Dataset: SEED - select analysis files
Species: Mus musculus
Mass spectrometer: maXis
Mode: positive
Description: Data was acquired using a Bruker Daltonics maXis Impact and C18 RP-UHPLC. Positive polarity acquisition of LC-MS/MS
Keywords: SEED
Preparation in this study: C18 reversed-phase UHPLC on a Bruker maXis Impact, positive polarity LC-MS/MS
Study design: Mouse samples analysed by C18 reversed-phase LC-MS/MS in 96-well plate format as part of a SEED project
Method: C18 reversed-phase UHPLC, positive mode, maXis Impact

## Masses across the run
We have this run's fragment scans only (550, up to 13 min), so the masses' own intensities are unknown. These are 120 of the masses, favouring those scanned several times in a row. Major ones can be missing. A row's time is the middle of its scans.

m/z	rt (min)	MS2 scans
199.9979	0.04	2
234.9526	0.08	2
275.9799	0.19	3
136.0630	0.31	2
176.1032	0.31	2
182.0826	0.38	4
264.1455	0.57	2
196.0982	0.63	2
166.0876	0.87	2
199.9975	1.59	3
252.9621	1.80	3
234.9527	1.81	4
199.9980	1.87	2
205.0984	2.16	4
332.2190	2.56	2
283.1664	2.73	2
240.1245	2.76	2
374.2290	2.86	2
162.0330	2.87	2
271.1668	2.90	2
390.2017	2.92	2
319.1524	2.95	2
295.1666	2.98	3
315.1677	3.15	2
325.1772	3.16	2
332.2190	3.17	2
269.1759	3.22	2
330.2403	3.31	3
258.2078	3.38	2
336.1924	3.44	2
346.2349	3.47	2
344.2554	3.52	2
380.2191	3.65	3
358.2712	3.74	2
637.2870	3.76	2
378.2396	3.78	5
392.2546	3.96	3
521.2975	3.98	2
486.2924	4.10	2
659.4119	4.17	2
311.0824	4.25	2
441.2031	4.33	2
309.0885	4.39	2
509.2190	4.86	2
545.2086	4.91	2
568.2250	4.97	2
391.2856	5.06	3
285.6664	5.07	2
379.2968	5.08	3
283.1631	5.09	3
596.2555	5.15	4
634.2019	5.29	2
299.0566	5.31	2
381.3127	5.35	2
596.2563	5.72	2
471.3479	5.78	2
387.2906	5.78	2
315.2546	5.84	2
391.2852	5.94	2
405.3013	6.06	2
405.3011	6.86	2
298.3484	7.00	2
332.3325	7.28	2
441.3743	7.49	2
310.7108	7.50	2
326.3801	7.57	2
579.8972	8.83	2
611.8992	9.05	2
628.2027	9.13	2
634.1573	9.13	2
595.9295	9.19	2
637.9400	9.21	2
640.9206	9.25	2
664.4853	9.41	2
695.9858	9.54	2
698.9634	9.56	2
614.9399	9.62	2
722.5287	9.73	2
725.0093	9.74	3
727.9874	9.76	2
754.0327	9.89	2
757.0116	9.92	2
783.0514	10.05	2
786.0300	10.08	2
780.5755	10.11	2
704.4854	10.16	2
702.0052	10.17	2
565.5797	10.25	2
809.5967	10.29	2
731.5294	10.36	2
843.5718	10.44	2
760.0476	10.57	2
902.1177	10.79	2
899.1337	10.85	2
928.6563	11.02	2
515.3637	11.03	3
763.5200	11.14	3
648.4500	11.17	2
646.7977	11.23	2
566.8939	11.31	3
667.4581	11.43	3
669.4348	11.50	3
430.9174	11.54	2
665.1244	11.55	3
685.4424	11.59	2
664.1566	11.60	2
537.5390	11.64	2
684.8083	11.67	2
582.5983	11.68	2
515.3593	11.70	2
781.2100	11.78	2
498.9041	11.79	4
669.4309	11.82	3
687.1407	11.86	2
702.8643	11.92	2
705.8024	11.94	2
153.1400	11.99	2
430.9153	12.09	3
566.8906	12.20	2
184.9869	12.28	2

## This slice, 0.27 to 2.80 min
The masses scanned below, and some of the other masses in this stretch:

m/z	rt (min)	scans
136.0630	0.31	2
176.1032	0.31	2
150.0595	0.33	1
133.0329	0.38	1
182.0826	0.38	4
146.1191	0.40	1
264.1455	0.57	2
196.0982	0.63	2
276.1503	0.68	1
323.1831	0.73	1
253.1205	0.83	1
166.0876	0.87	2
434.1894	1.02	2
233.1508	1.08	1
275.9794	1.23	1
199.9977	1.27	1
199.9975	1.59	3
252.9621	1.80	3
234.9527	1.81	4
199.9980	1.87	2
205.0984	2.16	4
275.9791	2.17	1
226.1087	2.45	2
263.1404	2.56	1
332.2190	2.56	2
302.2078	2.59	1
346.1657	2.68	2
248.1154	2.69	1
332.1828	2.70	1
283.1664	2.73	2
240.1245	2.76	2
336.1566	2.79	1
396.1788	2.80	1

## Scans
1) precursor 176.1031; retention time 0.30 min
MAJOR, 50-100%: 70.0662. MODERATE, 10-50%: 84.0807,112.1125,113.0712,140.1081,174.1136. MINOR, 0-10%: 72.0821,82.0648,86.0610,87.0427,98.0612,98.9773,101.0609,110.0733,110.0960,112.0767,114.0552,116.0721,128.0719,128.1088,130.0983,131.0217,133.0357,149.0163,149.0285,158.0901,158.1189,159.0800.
Tentatively Citrulline, NC(=O)NCCCC(N)C(=O)O (C6H13N3O3, [M+H]+). Class: Carboxylic acids and derivatives. A better scan would help confirm this.
Structure candidates for C6H13N3O3 [M+H]+, most likely first:
Citrulline, NC(=O)NCCCC(N)C(=O)O, p=0.56
none of these, p=0.44

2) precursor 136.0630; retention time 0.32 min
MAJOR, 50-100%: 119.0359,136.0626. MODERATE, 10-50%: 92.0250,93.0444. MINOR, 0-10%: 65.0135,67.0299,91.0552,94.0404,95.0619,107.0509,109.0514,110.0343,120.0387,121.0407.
Fragment formulas: 119.0359 C5H3N4+, 109.0514 C4H5N4+, 94.0404 C4H4N3+, 92.0250 C4H2N3+. The ion is C5H6N5+. Class: Imidazopyrimidines.

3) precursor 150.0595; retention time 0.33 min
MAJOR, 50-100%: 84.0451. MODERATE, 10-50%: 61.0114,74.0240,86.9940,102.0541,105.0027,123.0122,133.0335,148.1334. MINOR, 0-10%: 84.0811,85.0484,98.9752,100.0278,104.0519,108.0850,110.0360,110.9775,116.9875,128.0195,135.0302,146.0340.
Peaks explained: 105.0027 C3H5O2S+, 84.0451 C4H6NO+, 61.0114 C2H5S+. The ion is C5H12NO2S+. Class: Carboxylic acids and derivatives.

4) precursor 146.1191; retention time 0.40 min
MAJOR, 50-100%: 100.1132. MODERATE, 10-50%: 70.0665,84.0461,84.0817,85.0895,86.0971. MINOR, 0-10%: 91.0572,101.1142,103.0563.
Assigned ions: 100.1132 C6H14N+, 86.0971 C5H12N+. The ion is C7H16NO2+. Class: Carboxylic acids and derivatives.

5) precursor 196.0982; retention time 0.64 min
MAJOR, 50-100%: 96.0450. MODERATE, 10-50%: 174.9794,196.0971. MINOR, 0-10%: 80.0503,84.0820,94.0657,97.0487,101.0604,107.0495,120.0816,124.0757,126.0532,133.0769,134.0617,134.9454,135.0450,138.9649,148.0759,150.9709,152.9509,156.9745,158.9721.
Assigned ions: 135.0450 C8H7O2+, 134.0617 C8H8NO+, 107.0495 C7H7O+, 101.0604 C5H9O2+, 96.0450 C5H6NO+, 94.0657 C6H8N+. The ion is C10H14NO3+.

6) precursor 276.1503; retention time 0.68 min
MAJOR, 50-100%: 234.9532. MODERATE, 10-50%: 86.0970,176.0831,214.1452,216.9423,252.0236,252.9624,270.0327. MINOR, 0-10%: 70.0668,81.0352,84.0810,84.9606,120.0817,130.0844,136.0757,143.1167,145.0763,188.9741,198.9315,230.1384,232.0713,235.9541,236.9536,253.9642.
By mass alone: 120.0817 C8H10N+, 86.0970 C5H12N+, 84.0810 C5H10N+, 70.0668 C4H8N+. Possible markers: 86.0970 (leucine or isoleucine immonium).

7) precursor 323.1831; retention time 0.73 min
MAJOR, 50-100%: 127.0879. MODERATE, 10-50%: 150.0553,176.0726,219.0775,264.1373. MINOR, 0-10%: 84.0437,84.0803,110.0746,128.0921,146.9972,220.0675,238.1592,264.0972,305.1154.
Assigned product ions: 219.0775 C11H11N2O3+, 176.0726 C10H10NO2+, 150.0553 C8H8NO2+, 127.0879 C6H11N2O+. Tentative composition C14H23N6O3+.

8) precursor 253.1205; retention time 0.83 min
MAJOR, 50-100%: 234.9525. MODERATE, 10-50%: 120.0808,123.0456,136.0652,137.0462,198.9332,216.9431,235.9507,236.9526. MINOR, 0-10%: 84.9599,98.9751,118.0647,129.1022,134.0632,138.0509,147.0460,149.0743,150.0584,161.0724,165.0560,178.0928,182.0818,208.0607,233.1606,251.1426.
The ion is C12H17N2O4+. A better scan would help confirm this. Some main peaks are unassigned, so the spectrum may be mixed.

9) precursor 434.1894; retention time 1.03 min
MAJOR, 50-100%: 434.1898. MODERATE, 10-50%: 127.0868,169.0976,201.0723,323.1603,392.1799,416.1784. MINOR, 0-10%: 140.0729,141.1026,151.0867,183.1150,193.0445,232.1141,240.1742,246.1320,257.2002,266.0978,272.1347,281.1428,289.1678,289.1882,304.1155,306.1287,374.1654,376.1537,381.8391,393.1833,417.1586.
Losses from the precursor: H2O to 416.1784, C2H2O to 392.1799. Assigned product ions: 323.1603 C12H27N4O2S2+, 169.0976 C8H13N2O2+. Tentative composition C17H32N5O4S2+.

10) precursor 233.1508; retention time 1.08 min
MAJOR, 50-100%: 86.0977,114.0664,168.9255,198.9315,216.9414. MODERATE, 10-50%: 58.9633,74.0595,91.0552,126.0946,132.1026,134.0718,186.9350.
Tentative composition C10H21N2O4+. Some main peaks are unassigned, so the spectrum may be mixed.

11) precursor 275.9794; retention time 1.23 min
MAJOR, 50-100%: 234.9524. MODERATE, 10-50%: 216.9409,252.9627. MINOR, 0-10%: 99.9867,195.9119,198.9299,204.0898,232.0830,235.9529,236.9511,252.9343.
Likely inorganic or metal-containing ion.

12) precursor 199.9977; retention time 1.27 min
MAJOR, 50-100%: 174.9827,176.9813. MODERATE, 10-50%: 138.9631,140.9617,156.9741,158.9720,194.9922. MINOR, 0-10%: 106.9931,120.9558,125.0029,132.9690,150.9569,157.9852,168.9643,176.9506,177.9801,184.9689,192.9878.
Likely inorganic or metal-containing ion.

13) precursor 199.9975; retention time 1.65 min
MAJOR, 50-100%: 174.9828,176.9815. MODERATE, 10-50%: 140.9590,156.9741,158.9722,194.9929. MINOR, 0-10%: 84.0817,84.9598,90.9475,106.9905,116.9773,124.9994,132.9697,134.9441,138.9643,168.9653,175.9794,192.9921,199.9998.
Likely inorganic or metal-containing ion.

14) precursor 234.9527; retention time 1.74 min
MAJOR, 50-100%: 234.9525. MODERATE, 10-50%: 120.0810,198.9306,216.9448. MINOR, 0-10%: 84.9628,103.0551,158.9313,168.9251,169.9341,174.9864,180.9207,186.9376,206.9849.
Likely inorganic or metal-containing ion.

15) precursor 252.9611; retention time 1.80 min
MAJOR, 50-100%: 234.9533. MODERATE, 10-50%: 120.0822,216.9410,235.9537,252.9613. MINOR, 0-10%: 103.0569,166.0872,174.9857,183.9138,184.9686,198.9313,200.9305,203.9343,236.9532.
Likely inorganic or metal-containing ion.

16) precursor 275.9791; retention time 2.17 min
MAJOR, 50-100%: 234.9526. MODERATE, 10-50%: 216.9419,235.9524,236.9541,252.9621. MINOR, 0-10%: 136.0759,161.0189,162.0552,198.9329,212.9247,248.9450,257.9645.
Likely inorganic or metal-containing ion.

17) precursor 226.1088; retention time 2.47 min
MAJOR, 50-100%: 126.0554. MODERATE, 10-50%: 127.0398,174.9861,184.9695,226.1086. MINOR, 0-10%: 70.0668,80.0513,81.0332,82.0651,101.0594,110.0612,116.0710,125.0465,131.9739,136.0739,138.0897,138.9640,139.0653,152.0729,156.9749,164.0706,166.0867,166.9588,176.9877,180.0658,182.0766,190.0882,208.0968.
Assigned product ions: 208.0968 C11H14NO3+, 127.0398 C6H7O3+, 126.0554 C6H8NO2+. Likely formula C11H15NO4 ([M+H]+, ion C11H16NO4+).
Structure candidates for C11H15NO4 [M+H]+, most likely first:
5-(3-hydroxy-2-methyl-4-oxo-1-pyridinyl)pentanoic acid, Cc1c(O)c(=O)ccn1CCCCC(=O)O, p=0.22
none of these, p=0.78

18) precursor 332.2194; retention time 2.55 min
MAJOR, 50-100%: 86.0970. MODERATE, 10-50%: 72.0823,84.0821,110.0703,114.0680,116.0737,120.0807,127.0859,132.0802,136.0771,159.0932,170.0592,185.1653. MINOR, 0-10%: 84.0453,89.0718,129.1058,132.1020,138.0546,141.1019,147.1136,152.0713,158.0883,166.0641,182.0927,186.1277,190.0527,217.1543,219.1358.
Peaks explained: 114.0680 C4H8N3O+, 86.0970 C5H12N+. Tentative composition C15H30N3O5+.
Structure candidates for C15H29N3O5 [M+H]+, most likely first:
Leu-Ser-Ile, CCC(C)C(NC(=O)C(CO)NC(=O)C(N)CC(C)C)C(=O)O, p=0.15
Ile-Ser-Ile, CCC(C)C(N)C(=O)NC(CO)C(=O)NC(C(=O)O)C(C)CC, p=0.11
Leu-Val-Thr, CC(C)CC(N)C(=O)NC(C(=O)NC(C(=O)O)C(C)O)C(C)C, p=0.11
Ile-Val-Thr, CCC(C)C(N)C(=O)NC(C(=O)NC(C(=O)O)C(C)O)C(C)C, p=0.07
none of these, p=0.56

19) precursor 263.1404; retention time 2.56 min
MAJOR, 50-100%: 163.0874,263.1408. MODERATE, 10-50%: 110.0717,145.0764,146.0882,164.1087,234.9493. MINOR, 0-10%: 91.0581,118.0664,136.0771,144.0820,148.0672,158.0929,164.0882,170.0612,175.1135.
By mass alone: 144.0820 C10H10N+, 118.0664 C8H8N+. Tentative formulas, best first: C14H19N2O3+ 0.36.

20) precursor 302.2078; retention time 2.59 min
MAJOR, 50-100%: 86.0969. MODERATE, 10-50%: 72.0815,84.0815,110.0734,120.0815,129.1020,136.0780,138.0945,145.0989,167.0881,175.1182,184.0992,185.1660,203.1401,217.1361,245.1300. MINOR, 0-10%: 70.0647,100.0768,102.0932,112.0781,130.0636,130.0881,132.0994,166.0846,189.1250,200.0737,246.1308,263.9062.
Likely formula C14H27N3O4 ([M+H]+, ion C14H28N3O4+). A better scan would help confirm this.
Structure candidates for C14H27N3O4 [M+H]+, most likely first:
Ile-Val-Ala, CCC(C)C(N)C(=O)NC(C(=O)NC(C)C(=O)O)C(C)C, p=0.17
Val-Ile-Ala, CCC(C)C(NC(=O)C(N)C(C)C)C(=O)NC(C)C(=O)O, p=0.03
none of these, p=0.80

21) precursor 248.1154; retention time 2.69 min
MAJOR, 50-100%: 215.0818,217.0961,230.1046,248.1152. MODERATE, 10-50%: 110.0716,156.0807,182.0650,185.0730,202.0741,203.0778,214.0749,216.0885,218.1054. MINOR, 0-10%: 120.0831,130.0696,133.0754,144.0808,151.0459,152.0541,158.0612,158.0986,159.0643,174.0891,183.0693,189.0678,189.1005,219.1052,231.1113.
Losses from the precursor: H2O to 230.1046, CH2O to 218.1054, CH4O to 216.0885, C2H6O to 202.0741. Tentative composition C11H14N5O2+. A better scan would help confirm this.
Structure candidates for C11H13N5O2 [M+H]+, most likely first:
CC(CO)c1cn2c3nc[nH]c3c(=O)n(C)c2n1 (in silico), p=0.11
none of these, p=0.89

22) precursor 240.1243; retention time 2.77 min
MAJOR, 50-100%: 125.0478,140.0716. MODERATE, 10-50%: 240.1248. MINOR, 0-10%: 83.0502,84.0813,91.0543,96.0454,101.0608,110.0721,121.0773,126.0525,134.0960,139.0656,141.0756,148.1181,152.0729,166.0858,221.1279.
Fragment formulas: 140.0716 C7H10NO2+, 101.0608 C5H9O2+. Likely formula C12H17NO4 ([M+H]+, ion C12H18NO4+).

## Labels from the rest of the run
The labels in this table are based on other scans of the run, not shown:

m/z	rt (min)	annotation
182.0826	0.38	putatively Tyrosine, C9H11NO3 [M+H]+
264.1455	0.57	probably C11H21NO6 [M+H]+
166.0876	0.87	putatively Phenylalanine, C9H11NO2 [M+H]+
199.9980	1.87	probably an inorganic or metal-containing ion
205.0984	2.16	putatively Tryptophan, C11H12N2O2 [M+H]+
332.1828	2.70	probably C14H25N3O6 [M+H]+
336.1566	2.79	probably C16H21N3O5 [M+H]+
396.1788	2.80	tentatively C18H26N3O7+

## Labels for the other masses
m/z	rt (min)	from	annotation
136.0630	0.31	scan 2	C5H6N5+
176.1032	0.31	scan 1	tentatively Citrulline, C6H13N3O3 [M+H]+
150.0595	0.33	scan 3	C5H12NO2S+
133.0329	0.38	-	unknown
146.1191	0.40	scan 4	C7H16NO2+
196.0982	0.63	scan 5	C10H14NO3+
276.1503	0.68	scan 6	unknown
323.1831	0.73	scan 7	tentatively C14H23N6O3+
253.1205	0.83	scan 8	probably C12H17N2O4+ (the spectrum may be mixed)
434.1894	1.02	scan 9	tentatively C17H32N5O4S2+
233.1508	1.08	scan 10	tentatively C10H21N2O4+ (the spectrum may be mixed)
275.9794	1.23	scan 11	probably an inorganic or metal-containing ion
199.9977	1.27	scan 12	probably an inorganic or metal-containing ion
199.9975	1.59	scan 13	probably an inorganic or metal-containing ion
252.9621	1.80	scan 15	probably an inorganic or metal-containing ion
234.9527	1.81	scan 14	probably an inorganic or metal-containing ion
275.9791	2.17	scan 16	probably an inorganic or metal-containing ion
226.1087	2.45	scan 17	probably C11H15NO4 [M+H]+
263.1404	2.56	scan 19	unknown
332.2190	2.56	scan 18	tentatively C15H30N3O5+
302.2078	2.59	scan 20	probably C14H27N3O4 [M+H]+
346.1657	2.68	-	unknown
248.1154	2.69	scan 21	tentatively C11H14N5O2+
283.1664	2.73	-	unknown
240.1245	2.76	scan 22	probably C12H17NO4 [M+H]+